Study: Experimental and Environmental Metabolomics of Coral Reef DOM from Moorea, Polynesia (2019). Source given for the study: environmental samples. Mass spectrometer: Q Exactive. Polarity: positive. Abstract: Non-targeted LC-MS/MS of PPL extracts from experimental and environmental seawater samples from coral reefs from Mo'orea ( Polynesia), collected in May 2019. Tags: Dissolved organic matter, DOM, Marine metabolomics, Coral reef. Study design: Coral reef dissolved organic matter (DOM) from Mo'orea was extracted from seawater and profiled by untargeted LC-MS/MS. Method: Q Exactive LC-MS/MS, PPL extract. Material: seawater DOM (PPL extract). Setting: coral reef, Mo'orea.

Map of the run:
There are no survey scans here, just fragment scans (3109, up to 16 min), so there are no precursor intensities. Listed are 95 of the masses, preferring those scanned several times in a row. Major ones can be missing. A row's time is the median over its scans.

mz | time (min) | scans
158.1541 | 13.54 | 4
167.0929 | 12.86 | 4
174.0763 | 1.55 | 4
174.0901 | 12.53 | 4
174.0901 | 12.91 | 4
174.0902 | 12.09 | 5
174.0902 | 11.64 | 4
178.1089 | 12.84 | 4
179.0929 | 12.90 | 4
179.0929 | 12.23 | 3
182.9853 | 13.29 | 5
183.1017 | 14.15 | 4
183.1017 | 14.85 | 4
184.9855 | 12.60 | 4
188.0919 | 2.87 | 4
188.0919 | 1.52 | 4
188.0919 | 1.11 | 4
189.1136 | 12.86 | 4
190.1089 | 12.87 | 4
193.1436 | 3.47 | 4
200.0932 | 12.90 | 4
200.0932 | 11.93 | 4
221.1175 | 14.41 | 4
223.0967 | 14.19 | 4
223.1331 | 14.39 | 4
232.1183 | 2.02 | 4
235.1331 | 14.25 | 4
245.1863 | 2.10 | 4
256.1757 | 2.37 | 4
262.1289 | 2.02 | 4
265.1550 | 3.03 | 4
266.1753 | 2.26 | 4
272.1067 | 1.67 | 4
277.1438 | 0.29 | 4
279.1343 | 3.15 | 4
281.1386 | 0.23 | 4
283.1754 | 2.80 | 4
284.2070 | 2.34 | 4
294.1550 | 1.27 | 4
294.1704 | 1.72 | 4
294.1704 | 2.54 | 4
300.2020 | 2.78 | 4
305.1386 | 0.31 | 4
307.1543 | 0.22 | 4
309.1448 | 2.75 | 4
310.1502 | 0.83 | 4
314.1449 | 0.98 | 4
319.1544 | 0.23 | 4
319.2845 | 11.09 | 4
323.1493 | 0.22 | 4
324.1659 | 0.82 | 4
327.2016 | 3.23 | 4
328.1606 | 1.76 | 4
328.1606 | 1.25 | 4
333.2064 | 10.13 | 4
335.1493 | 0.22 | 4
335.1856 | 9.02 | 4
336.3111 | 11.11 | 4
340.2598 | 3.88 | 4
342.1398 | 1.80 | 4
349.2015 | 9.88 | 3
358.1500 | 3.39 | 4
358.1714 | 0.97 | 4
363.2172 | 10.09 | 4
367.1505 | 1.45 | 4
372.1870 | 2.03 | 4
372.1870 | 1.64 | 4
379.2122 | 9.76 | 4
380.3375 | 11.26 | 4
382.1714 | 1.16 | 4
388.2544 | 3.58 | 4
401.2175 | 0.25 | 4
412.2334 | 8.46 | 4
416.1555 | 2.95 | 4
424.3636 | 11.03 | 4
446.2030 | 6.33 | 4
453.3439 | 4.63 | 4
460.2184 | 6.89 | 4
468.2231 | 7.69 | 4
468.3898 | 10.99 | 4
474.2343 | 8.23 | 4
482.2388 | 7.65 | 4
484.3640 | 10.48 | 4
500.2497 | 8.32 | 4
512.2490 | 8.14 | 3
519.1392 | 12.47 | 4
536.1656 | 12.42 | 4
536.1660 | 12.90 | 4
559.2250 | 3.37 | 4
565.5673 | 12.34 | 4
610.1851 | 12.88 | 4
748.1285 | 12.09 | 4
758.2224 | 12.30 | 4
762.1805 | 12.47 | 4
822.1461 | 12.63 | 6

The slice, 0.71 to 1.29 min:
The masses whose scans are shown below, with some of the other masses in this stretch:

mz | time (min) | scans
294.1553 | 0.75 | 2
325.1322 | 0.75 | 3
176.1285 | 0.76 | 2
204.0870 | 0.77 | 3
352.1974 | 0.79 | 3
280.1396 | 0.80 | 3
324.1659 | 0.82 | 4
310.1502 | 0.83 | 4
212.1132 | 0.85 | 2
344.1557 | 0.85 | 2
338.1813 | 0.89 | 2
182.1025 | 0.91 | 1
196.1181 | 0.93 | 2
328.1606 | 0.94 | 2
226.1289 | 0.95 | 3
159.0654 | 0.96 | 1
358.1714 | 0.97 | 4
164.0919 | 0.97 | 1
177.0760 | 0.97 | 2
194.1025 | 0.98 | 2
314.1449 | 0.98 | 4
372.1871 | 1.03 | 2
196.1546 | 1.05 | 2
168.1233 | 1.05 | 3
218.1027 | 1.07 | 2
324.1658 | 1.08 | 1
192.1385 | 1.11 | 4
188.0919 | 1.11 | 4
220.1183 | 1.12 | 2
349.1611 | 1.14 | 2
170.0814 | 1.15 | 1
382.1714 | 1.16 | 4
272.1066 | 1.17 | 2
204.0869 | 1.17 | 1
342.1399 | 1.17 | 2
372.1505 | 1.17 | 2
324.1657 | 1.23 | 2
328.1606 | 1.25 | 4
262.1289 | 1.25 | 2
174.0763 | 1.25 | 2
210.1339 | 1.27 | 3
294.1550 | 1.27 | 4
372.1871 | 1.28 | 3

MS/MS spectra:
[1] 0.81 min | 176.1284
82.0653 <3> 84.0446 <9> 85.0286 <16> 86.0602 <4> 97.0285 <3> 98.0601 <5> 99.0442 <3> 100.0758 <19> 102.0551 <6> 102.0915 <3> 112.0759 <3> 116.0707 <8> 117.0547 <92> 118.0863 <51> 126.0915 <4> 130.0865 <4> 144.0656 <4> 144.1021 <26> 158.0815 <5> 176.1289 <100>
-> C8H18NO3+; most likely C8H17NO3 as [M+H]+. No structure assigned. Estimated probability 0.93.
Annotated peaks:
  m/z 84.0446 C4H6NO+
  m/z 85.0286 C4H5O2+
  m/z 86.0602 C4H8NO+ loss of C4H10O2
  m/z 98.0601 C5H8NO+
  m/z 100.0758 C5H10NO+ loss of C3H8O2
  m/z 102.0551 C4H8NO2+ loss of C4H10O
  m/z 116.0707 C5H10NO2+ loss of C3H8O
  m/z 117.0547 C5H9O3+ loss of C3H9N
  m/z 118.0863 C5H12NO2+ loss of C3H6O
  m/z 126.0915 C7H12NO+
  m/z 130.0865 C6H12NO2+ loss of C2H6O
  m/z 144.1021 C7H14NO2+ loss of CH4O
  m/z 176.1289 precursor

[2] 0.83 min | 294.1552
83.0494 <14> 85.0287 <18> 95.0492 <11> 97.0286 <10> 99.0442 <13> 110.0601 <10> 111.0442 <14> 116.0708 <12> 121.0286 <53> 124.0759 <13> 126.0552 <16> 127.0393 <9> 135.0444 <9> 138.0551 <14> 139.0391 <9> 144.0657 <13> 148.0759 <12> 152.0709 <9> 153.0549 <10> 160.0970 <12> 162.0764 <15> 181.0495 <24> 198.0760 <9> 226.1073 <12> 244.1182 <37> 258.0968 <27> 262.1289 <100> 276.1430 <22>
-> C12H24NO7+; most likely C12H23NO7 as [M+H]+. No structure assigned. Estimated probability 0.96.
Annotated peaks:
  m/z 83.0494 C5H7O+
  m/z 85.0287 C4H5O2+
  m/z 95.0492 C6H7O+
  m/z 97.0286 C5H5O2+
  m/z 99.0442 C5H7O2+
  m/z 110.0601 C6H8NO+
  m/z 111.0442 C6H7O2+
  m/z 116.0708 C5H10NO2+
  m/z 121.0286 C7H5O2+
  m/z 124.0759 C7H10NO+
  m/z 126.0552 C6H8NO2+
  m/z 127.0393 C6H7O3+
  m/z 135.0444 C8H7O2+
  m/z 138.0551 C7H8NO2+
  m/z 139.0391 C7H7O3+
  m/z 144.0657 C6H10NO3+
  m/z 148.0759 C9H10NO+
  m/z 152.0709 C8H10NO2+
  m/z 153.0549 C8H9O3+
  m/z 160.0970 C7H14NO3+
  m/z 162.0764 C6H12NO4+
  m/z 181.0495 C9H9O4+
  m/z 198.0760 C9H12NO4+
  m/z 226.1073 C11H16NO4+
  m/z 244.1182 C11H18NO5+
  m/z 262.1289 C11H20NO6+ loss of CH4O

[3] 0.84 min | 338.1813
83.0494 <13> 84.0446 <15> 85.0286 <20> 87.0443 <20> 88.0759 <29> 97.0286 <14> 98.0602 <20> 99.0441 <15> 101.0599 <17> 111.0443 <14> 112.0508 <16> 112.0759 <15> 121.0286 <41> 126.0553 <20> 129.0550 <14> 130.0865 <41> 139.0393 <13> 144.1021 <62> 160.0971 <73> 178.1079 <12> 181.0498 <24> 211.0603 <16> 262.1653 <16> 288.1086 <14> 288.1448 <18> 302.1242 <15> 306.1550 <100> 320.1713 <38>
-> Ion formula C14H28NO8+; adduct and structure open. Estimated probability 1.00. Likely class: Organooxygen compounds.
Annotated peaks:
  m/z 83.0494 C5H7O+
  m/z 84.0446 C4H6NO+
  m/z 85.0286 C4H5O2+
  m/z 87.0443 C4H7O2+
  m/z 88.0759 C4H10NO+
  m/z 97.0286 C5H5O2+
  m/z 98.0602 C5H8NO+
  m/z 99.0441 C5H7O2+
  m/z 101.0599 C5H9O2+
  m/z 111.0443 C6H7O2+
  m/z 112.0759 C6H10NO+
  m/z 121.0286 C7H5O2+
  m/z 126.0553 C6H8NO2+
  m/z 129.0550 C6H9O3+
  m/z 130.0865 C6H12NO2+
  m/z 139.0393 C7H7O3+
  m/z 144.1021 C7H14NO2+
  m/z 160.0971 C7H14NO3+
  m/z 178.1079 C7H16NO4+
  m/z 181.0498 C9H9O4+
  m/z 262.1653 C12H24NO5+ loss of C2H4O3
  m/z 288.1448 C13H22NO6+
  m/z 306.1550 C13H24NO7+ loss of CH4O
  m/z 320.1713 C14H26NO7+ loss of H2O

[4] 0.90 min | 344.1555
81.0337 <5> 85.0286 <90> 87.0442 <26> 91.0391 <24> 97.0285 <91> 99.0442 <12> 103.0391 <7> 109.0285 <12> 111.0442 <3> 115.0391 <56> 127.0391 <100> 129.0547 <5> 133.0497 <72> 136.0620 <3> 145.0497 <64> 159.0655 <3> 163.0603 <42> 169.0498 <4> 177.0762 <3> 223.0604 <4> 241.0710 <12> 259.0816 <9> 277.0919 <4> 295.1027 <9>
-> C12H26NO10+; most likely C12H22O10 as [M+NH4]+. No structure assigned. Estimated probability 0.98. Likely class: Organooxygen compounds.
Annotated peaks:
  m/z 81.0337 C5H5O+
  m/z 85.0286 C4H5O2+
  m/z 87.0442 C4H7O2+
  m/z 91.0391 C3H7O3+
  m/z 97.0285 C5H5O2+
  m/z 99.0442 C5H7O2+
  m/z 103.0391 C4H7O3+
  m/z 109.0285 C6H5O2+
  m/z 115.0391 C5H7O3+
  m/z 127.0391 C6H7O3+
  m/z 129.0547 C6H9O3+
  m/z 133.0497 C5H9O4+
  m/z 145.0497 C6H9O4+
  m/z 163.0603 C6H11O5+
  m/z 169.0498 C8H9O4+
  m/z 241.0710 C11H13O6+
  m/z 259.0816 C11H15O7+
  m/z 295.1027 C11H19O9+

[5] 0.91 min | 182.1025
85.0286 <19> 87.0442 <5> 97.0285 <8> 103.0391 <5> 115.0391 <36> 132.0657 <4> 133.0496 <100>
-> C6H16NO5+; most likely C6H12O5 as [M+NH4]+. No structure assigned. Estimated probability 0.98.
Annotated peaks:
  m/z 85.0286 C4H5O2+
  m/z 87.0442 C4H7O2+
  m/z 97.0285 C5H5O2+
  m/z 103.0391 C4H7O3+
  m/z 115.0391 C5H7O3+
  m/z 133.0496 C5H9O4+
Possible structures for C6H12O5 [M+NH4]+ (probability):
  Methyl alpha-arabinofuranoside, COC1OC(CO)C(O)C1O (0.23)
  COC1OCC(O)C(O)C1O (0.21)
  2-(hydroxymethyl)-2-methoxyoxolane-3,4-diol, COC1(CO)OCC(O)C1O (0.03)
  4-(hydroxymethyl)-2-methoxyoxolane-3,4-diol, COC1OCC(O)(CO)C1O (in silico) (0.03)
  none of these (0.50)

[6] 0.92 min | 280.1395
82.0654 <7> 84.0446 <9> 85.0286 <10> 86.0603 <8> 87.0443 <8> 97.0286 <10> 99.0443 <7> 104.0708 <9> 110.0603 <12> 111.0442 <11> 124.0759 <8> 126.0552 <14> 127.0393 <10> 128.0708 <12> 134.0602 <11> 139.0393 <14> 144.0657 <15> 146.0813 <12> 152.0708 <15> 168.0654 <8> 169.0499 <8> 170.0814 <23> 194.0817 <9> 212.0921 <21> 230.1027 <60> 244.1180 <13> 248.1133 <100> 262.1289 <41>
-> C11H22NO7+; most likely C11H21NO7 as [M+H]+. No structure assigned. Estimated probability 0.97. Likely class: Organooxygen compounds.
Annotated peaks:
  m/z 82.0654 C5H8N+
  m/z 84.0446 C4H6NO+
  m/z 85.0286 C4H5O2+
  m/z 86.0603 C4H8NO+
  m/z 87.0443 C4H7O2+
  m/z 97.0286 C5H5O2+
  m/z 99.0443 C5H7O2+
  m/z 104.0708 C4H10NO2+
  m/z 110.0603 C6H8NO+
  m/z 111.0442 C6H7O2+
  m/z 124.0759 C7H10NO+
  m/z 126.0552 C6H8NO2+
  m/z 127.0393 C6H7O3+
  m/z 128.0708 C6H10NO2+
  m/z 134.0602 C8H8NO+
  m/z 139.0393 C7H7O3+
  m/z 144.0657 C6H10NO3+
  m/z 146.0813 C6H12NO3+
  m/z 152.0708 C8H10NO2+
  m/z 168.0654 C8H10NO3+
  m/z 169.0499 C8H9O4+
  m/z 170.0814 C8H12NO3+
  m/z 194.0817 C10H12NO3+
  m/z 212.0921 C10H14NO4+
  m/z 230.1027 C10H16NO5+
  m/z 244.1180 C11H18NO5+ loss of 2 H2O
  m/z 248.1133 C10H18NO6+ loss of CH4O
  m/z 262.1289 C11H20NO6+ loss of H2O

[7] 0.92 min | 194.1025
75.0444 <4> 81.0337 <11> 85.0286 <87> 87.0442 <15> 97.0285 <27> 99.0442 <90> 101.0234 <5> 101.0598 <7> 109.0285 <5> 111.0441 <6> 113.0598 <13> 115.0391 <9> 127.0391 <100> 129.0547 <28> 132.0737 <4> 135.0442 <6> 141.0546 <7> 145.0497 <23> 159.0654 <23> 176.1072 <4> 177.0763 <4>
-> C7H16NO5+; most likely C7H12O5 as [M+NH4]+. No structure assigned. Estimated probability 0.97.
Annotated peaks:
  m/z 75.0444 C3H7O2+
  m/z 81.0337 C5H5O+
  m/z 85.0286 C4H5O2+
  m/z 87.0442 C4H7O2+
  m/z 97.0285 C5H5O2+
  m/z 99.0442 C5H7O2+
  m/z 101.0234 C4H5O3+
  m/z 101.0598 C5H9O2+ loss of C2H7NO3
  m/z 109.0285 C6H5O2+
  m/z 111.0441 C6H7O2+
  m/z 113.0598 C6H9O2+
  m/z 115.0391 C5H7O3+
  m/z 127.0391 C6H7O3+
  m/z 129.0547 C6H9O3+
  m/z 141.0546 C7H9O3+ loss of 2 H2O + NH3
  m/z 145.0497 C6H9O4+
  m/z 159.0654 C7H11O4+ loss of H2O + NH3

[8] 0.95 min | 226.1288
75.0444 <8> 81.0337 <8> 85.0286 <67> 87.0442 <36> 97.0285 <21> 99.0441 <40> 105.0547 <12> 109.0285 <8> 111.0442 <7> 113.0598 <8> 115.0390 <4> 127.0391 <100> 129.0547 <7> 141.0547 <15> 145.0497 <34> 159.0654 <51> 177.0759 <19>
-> C8H20NO6+; most likely C8H16O6 as [M+NH4]+. No structure assigned. Estimated probability 1.00. Likely class: Organooxygen compounds.
Annotated peaks:
  m/z 75.0444 C3H7O2+
  m/z 81.0337 C5H5O+
  m/z 85.0286 C4H5O2+
  m/z 87.0442 C4H7O2+
  m/z 97.0285 C5H5O2+
  m/z 99.0441 C5H7O2+
  m/z 105.0547 C4H9O3+
  m/z 109.0285 C6H5O2+
  m/z 111.0442 C6H7O2+
  m/z 113.0598 C6H9O2+
  m/z 127.0391 C6H7O3+
  m/z 129.0547 C6H9O3+
  m/z 141.0547 C7H9O3+
  m/z 145.0497 C6H9O4+
  m/z 159.0654 C7H11O4+
  m/z 177.0759 C7H13O5+

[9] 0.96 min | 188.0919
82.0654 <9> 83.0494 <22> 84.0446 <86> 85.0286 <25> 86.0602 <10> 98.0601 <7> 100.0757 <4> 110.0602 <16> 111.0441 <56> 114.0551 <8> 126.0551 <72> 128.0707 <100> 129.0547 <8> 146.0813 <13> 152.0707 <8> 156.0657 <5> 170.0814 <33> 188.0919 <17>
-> Ion formula C8H14NO4+; adduct and structure open. Estimated probability 1.00. Likely class: Organooxygen compounds. May be an in-source fragment.
Annotated peaks:
  m/z 82.0654 C5H8N+
  m/z 83.0494 C5H7O+
  m/z 84.0446 C4H6NO+
  m/z 85.0286 C4H5O2+
  m/z 86.0602 C4H8NO+
  m/z 98.0601 C5H8NO+ loss of C3H6O3
  m/z 110.0602 C6H8NO+ loss of C2H6O3
  m/z 111.0441 C6H7O2+ loss of C2H7NO2
  m/z 114.0551 C5H8NO2+ loss of C3H6O2
  m/z 126.0551 C6H8NO2+ loss of C2H6O2
  m/z 128.0707 C6H10NO2+ loss of C2H4O2
  m/z 129.0547 C6H9O3+ loss of C2H5NO
  m/z 146.0813 C6H12NO3+ loss of C2H2O
  m/z 152.0707 C8H10NO2+ loss of 2 H2O
  m/z 156.0657 C7H10NO3+ loss of CH4O
  m/z 170.0814 C8H12NO3+ loss of H2O
  m/z 188.0919 precursor

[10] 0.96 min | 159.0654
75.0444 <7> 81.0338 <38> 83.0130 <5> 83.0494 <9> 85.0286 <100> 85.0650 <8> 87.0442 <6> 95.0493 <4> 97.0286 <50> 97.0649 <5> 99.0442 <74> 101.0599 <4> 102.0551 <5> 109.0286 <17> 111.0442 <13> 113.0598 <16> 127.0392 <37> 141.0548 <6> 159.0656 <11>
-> Comes out with scan 7, and together they fit one molecule, C7H12O5, as [M+NH4]+ there and [M+H-H2O]+ here. The ion is then C7H11O4+.
Annotated peaks:
  m/z 75.0444 C3H7O2+ loss of C4H4O2
  m/z 81.0338 C5H5O+ loss of C2H6O3
  m/z 83.0130 C4H3O2+ loss of C3H8O2
  m/z 83.0494 C5H7O+ loss of C2H4O3
  m/z 85.0286 C4H5O2+ loss of C3H6O2
  m/z 85.0650 C5H9O+ loss of C2H2O3
  m/z 87.0442 C4H7O2+ loss of C3H4O2
  m/z 95.0493 C6H7O+ loss of CH2O2 + H2O
  m/z 97.0286 C5H5O2+ loss of C2H6O2
  m/z 97.0649 C6H9O+ loss of CH2O3
  m/z 99.0442 C5H7O2+ loss of C2H4O2
  m/z 109.0286 C6H5O2+
  m/z 111.0442 C6H7O2+ loss of CH4O2
  m/z 113.0598 C6H9O2+ loss of CH2O2
  m/z 127.0392 C6H7O3+ loss of CH4O
  m/z 141.0548 C7H9O3+ loss of H2O
  m/z 159.0656 precursor

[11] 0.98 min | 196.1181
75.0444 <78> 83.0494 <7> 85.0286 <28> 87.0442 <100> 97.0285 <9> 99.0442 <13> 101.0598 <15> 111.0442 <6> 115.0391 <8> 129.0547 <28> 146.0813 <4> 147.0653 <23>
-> Ion formula C7H18NO5+; adduct and structure open. Estimated probability 1.00. Likely class: Organooxygen compounds.
Annotated peaks:
  m/z 75.0444 C3H7O2+
  m/z 83.0494 C5H7O+
  m/z 85.0286 C4H5O2+
  m/z 87.0442 C4H7O2+
  m/z 97.0285 C5H5O2+
  m/z 99.0442 C5H7O2+
  m/z 101.0598 C5H9O2+
  m/z 111.0442 C6H7O2+
  m/z 115.0391 C5H7O3+
  m/z 129.0547 C6H9O3+
  m/z 147.0653 C6H11O4+

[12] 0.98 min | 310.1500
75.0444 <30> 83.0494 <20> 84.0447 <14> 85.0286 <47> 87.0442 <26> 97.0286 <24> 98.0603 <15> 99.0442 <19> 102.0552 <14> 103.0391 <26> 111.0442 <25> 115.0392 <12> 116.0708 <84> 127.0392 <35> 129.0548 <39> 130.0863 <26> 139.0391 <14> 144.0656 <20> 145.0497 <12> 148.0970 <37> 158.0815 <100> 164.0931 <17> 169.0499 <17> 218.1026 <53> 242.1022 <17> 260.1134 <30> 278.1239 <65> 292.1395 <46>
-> Ion formula C12H24NO8+; adduct and structure open. Estimated probability 1.00.
Annotated peaks:
  m/z 75.0444 C3H7O2+
  m/z 83.0494 C5H7O+
  m/z 84.0447 C4H6NO+
  m/z 85.0286 C4H5O2+
  m/z 87.0442 C4H7O2+
  m/z 97.0286 C5H5O2+
  m/z 98.0603 C5H8NO+
  m/z 99.0442 C5H7O2+
  m/z 102.0552 C4H8NO2+
  m/z 103.0391 C4H7O3+
  m/z 111.0442 C6H7O2+
  m/z 115.0392 C5H7O3+
  m/z 116.0708 C5H10NO2+
  m/z 127.0392 C6H7O3+
  m/z 129.0548 C6H9O3+
  m/z 130.0863 C6H12NO2+
  m/z 139.0391 C7H7O3+
  m/z 144.0656 C6H10NO3+
  m/z 145.0497 C6H9O4+
  m/z 148.0970 C6H14NO3+
  m/z 158.0815 C7H12NO3+
  m/z 169.0499 C8H9O4+
  m/z 218.1026 C9H16NO5+ loss of C3H8O3
  m/z 242.1022 C11H16NO5+
  m/z 260.1134 C11H18NO6+
  m/z 278.1239 C11H20NO7+ loss of CH4O
  m/z 292.1395 C12H22NO7+ loss of H2O

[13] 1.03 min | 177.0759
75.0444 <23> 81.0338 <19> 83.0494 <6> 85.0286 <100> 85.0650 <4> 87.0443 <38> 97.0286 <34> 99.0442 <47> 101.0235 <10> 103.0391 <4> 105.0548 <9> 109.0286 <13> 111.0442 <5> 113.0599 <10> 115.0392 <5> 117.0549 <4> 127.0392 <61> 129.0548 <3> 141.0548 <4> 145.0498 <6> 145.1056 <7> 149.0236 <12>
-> Appears at about the same time as scan 7, and together they fit one molecule, C7H12O5, as [M+NH4]+ there and [M+H]+ here. The ion is then C7H13O5+.
Annotated peaks:
  m/z 75.0444 C3H7O2+
  m/z 81.0338 C5H5O+
  m/z 83.0494 C5H7O+ loss of C2H6O4
  m/z 85.0286 C4H5O2+ loss of C3H8O3
  m/z 87.0443 C4H7O2+ loss of C3H6O3
  m/z 97.0286 C5H5O2+
  m/z 99.0442 C5H7O2+ loss of C2H6O3
  m/z 101.0235 C4H5O3+ loss of C3H8O2
  m/z 103.0391 C4H7O3+ loss of C3H6O2
  m/z 105.0548 C4H9O3+ loss of C3H4O2
  m/z 109.0286 C6H5O2+
  m/z 111.0442 C6H7O2+
  m/z 113.0599 C6H9O2+ loss of CH2O2 + H2O
  m/z 115.0392 C5H7O3+ loss of C2H6O2
  m/z 117.0549 C5H9O3+ loss of C2H4O2
  m/z 127.0392 C6H7O3+
  m/z 145.0498 C6H9O4+ loss of CH4O

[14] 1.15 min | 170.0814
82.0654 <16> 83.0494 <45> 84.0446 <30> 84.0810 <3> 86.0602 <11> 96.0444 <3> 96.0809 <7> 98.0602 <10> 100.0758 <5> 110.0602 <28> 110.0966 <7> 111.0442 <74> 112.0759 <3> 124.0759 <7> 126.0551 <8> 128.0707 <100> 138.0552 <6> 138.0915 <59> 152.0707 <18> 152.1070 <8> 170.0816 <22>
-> Ion formula C8H12NO3+; adduct and structure open. Estimated probability 1.00.
Annotated peaks:
  m/z 82.0654 C5H8N+ loss of C3H4O3
  m/z 83.0494 C5H7O+ loss of C3H5NO2
  m/z 84.0446 C4H6NO+ loss of C4H6O2
  m/z 86.0602 C4H8NO+ loss of C4H4O2
  m/z 96.0809 C6H10N+ loss of C2H2O3
  m/z 98.0602 C5H8NO+ loss of C3H4O2
  m/z 100.0758 C5H10NO+ loss of C3H2O2
  m/z 110.0602 C6H8NO+ loss of C2H4O2
  m/z 111.0442 C6H7O2+ loss of C2H5NO
  m/z 124.0759 C7H10NO+ loss of CH2O2
  m/z 126.0551 C6H8NO2+ loss of C2H4O
  m/z 128.0707 C6H10NO2+ loss of C2H2O
  m/z 138.0552 C7H8NO2+ loss of CH4O
  m/z 152.0707 C8H10NO2+ loss of H2O
  m/z 170.0816 precursor

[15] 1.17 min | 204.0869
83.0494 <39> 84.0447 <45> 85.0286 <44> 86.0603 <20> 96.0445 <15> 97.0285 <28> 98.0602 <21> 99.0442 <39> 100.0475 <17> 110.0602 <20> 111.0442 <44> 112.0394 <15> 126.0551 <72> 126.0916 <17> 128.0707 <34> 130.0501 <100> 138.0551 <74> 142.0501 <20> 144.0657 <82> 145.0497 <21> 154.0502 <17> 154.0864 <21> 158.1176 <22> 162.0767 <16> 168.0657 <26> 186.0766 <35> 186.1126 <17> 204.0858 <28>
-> Ion formula C8H14NO5+; adduct and structure open. Estimated probability 1.00.
Annotated peaks:
  m/z 83.0494 C5H7O+
  m/z 84.0447 C4H6NO+
  m/z 85.0286 C4H5O2+
  m/z 86.0603 C4H8NO+
  m/z 96.0445 C5H6NO+
  m/z 97.0285 C5H5O2+
  m/z 98.0602 C5H8NO+
  m/z 99.0442 C5H7O2+
  m/z 110.0602 C6H8NO+ loss of C2H6O4
  m/z 111.0442 C6H7O2+ loss of C2H7NO3
  m/z 112.0394 C5H6NO2+ loss of C3H8O3
  m/z 126.0551 C6H8NO2+ loss of C2H6O3
  m/z 126.0916 C7H12NO+ loss of CH2O4
  m/z 128.0707 C6H10NO2+ loss of C2H4O3
  m/z 130.0501 C5H8NO3+ loss of C3H6O2
  m/z 138.0551 C7H8NO2+
  m/z 142.0501 C6H8NO3+ loss of C2H6O2
  m/z 144.0657 C6H10NO3+ loss of C2H4O2
  m/z 145.0497 C6H9O4+ loss of C2H5NO
  m/z 154.0502 C7H8NO3+
  m/z 162.0767 C6H12NO4+ loss of C2H2O
  m/z 168.0657 C8H10NO3+ loss of 2 H2O
  m/z 186.0766 C8H12NO4+ loss of H2O
  m/z 204.0858 precursor

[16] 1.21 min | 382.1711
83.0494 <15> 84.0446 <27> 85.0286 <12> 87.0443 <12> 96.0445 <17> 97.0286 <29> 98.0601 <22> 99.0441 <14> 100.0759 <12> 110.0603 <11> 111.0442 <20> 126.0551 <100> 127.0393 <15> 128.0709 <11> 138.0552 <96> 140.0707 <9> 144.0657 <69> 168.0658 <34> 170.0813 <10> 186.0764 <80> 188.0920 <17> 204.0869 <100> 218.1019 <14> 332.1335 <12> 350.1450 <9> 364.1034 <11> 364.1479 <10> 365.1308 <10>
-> C15H28NO10+; most likely C15H27NO10 as [M+H]+. No structure assigned. Estimated probability 0.97. Likely class: Organooxygen compounds.
Annotated peaks:
  m/z 83.0494 C5H7O+
  m/z 84.0446 C4H6NO+
  m/z 85.0286 C4H5O2+
  m/z 87.0443 C4H7O2+
  m/z 96.0445 C5H6NO+
  m/z 97.0286 C5H5O2+
  m/z 98.0601 C5H8NO+
  m/z 99.0441 C5H7O2+
  m/z 100.0759 C5H10NO+
  m/z 110.0603 C6H8NO+
  m/z 111.0442 C6H7O2+
  m/z 126.0551 C6H8NO2+
  m/z 127.0393 C6H7O3+
  m/z 128.0709 C6H10NO2+
  m/z 138.0552 C7H8NO2+
  m/z 140.0707 C7H10NO2+
  m/z 144.0657 C6H10NO3+
  m/z 168.0658 C8H10NO3+
  m/z 170.0813 C8H12NO3+
  m/z 186.0764 C8H12NO4+
  m/z 188.0920 C8H14NO4+
  m/z 204.0869 C8H14NO5+
  m/z 218.1019 C9H16NO5+
  m/z 332.1335 C14H22NO8+
  m/z 350.1450 C14H24NO9+ loss of CH4O

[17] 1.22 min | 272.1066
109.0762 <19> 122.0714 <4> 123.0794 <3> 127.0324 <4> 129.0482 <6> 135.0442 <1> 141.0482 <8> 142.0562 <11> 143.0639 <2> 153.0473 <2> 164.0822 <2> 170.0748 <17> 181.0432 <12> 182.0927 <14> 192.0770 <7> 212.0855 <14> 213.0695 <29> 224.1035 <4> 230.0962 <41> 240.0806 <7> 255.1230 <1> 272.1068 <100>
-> C11H18N3O3S+; most likely C11H17N3O3S as [M+H]+. No structure assigned. Estimated probability 0.99. Likely class: Carboxylic acids and derivatives.
Annotated peaks:
  m/z 109.0762 C6H9N2+
  m/z 122.0714 C6H8N3+
  m/z 127.0324 C5H7N2S+
  m/z 129.0482 C5H9N2S+
  m/z 141.0482 C6H9N2S+
  m/z 153.0473 C7H9N2S+
  m/z 164.0822 C8H10N3O+
  m/z 170.0748 C7H12N3S+
  m/z 181.0432 C8H9N2OS+ loss of C3H9NO2
  m/z 182.0927 C8H12N3O2+ loss of C3H6OS
  m/z 192.0770 C9H10N3O2+
  m/z 212.0855 C9H14N3OS+ loss of C2H4O2
  m/z 213.0695 C9H13N2O2S+ loss of C2H5NO
  m/z 224.1035 C10H14N3O3+ loss of CH4S
  m/z 230.0962 C9H16N3O2S+ loss of C2H2O
  m/z 240.0806 C10H14N3O2S+ loss of CH4O
  m/z 272.1068 precursor
Possible structures for C11H17N3O3S [M+H]+ (probability):
  COC(=O)C(Cc1c(SC)ncn1C)NC(C)=O (in silico) (0.11)
  none of these (0.89)

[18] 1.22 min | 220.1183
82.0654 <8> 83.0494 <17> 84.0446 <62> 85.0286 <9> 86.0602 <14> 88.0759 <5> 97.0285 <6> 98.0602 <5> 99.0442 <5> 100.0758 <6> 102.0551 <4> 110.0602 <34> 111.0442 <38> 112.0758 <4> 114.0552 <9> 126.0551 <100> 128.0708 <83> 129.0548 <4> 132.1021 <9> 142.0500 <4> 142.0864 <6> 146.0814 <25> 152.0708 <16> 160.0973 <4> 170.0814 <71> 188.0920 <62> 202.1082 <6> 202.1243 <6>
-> C9H18NO5+; most likely C9H17NO5 as [M+H]+. No structure assigned. Estimated probability 0.99. Likely class: Organooxygen compounds.
Annotated peaks:
  m/z 82.0654 C5H8N+
  m/z 83.0494 C5H7O+
  m/z 84.0446 C4H6NO+
  m/z 85.0286 C4H5O2+
  m/z 86.0602 C4H8NO+
  m/z 88.0759 C4H10NO+
  m/z 97.0285 C5H5O2+
  m/z 98.0602 C5H8NO+
  m/z 99.0442 C5H7O2+
  m/z 100.0758 C5H10NO+
  m/z 110.0602 C6H8NO+
  m/z 111.0442 C6H7O2+
  m/z 112.0758 C6H10NO+
  m/z 114.0552 C5H8NO2+
  m/z 126.0551 C6H8NO2+
  m/z 128.0708 C6H10NO2+ loss of C3H8O3
  m/z 129.0548 C6H9O3+ loss of C3H9NO2
  m/z 132.1021 C6H14NO2+ loss of C3H4O3
  m/z 142.0864 C7H12NO2+ loss of C2H6O3
  m/z 146.0814 C6H12NO3+ loss of C3H6O2
  m/z 152.0708 C8H10NO2+
  m/z 170.0814 C8H12NO3+
  m/z 188.0920 C8H14NO4+ loss of CH4O
  m/z 202.1082 C9H16NO4+ loss of H2O

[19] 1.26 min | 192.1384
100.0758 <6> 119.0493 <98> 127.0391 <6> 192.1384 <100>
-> Ion formula C12H18NO+; adduct and structure open. Estimated probability 1.00.
Annotated peaks:
  m/z 100.0758 C5H10NO+ loss of C7H8
  m/z 119.0493 C8H7O+ loss of C4H11N
  m/z 192.1384 precursor

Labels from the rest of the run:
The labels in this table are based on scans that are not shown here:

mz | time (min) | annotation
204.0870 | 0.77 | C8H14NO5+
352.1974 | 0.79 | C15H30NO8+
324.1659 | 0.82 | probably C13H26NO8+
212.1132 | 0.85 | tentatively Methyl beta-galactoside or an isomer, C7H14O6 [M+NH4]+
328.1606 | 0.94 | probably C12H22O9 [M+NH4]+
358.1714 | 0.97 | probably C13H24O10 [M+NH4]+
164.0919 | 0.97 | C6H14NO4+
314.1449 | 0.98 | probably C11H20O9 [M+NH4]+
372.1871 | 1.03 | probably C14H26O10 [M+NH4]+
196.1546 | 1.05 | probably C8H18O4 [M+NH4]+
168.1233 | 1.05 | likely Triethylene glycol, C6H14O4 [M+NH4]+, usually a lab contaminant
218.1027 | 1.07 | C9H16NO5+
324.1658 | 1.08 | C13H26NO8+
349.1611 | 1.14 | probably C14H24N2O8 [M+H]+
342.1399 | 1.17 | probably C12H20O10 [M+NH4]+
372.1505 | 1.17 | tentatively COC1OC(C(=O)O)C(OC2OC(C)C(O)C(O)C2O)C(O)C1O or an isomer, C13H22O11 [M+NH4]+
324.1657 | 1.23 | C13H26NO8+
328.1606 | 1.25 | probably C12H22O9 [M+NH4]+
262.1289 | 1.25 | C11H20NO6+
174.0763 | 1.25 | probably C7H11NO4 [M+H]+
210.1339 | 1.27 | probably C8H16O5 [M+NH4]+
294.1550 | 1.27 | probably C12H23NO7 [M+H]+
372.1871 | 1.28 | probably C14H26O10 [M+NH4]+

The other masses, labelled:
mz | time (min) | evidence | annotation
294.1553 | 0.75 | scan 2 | probably C12H23NO7 [M+H]+
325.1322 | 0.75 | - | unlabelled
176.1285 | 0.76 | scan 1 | probably C8H17NO3 [M+H]+
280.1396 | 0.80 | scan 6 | probably C11H21NO7 [M+H]+
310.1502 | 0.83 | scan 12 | C12H24NO8+
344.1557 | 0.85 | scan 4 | probably C12H22O10 [M+NH4]+
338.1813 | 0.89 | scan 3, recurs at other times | C14H28NO8+ (perhaps background, or a peak's tail)
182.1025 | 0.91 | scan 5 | probably C6H12O5 [M+NH4]+
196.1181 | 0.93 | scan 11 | C7H18NO5+
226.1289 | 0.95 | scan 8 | probably C8H16O6 [M+NH4]+
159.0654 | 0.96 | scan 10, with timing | probably [M+H-H2O]+ of the molecule that gives 194.1025 (C7H12O5)
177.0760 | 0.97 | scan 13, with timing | probably [M+H]+ of the molecule that gives 194.1025 (C7H12O5)
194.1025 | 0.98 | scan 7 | probably C7H12O5 [M+NH4]+
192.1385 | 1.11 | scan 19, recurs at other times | C12H18NO+ (perhaps background, or a peak's tail)
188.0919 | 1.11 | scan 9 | C8H14NO4+
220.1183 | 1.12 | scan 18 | probably C9H17NO5 [M+H]+
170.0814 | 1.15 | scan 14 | C8H12NO3+
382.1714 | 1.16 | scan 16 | probably C15H27NO10 [M+H]+
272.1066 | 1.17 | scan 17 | probably C11H17N3O3S [M+H]+
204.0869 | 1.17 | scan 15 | C8H14NO5+

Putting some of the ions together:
- At 0.98 min, 3 masses probably come from one molecule, C7H12O5: 194.1025 [M+NH4]+, 177.0760 [M+H]+ and 159.0654 [M+H-H2O]+.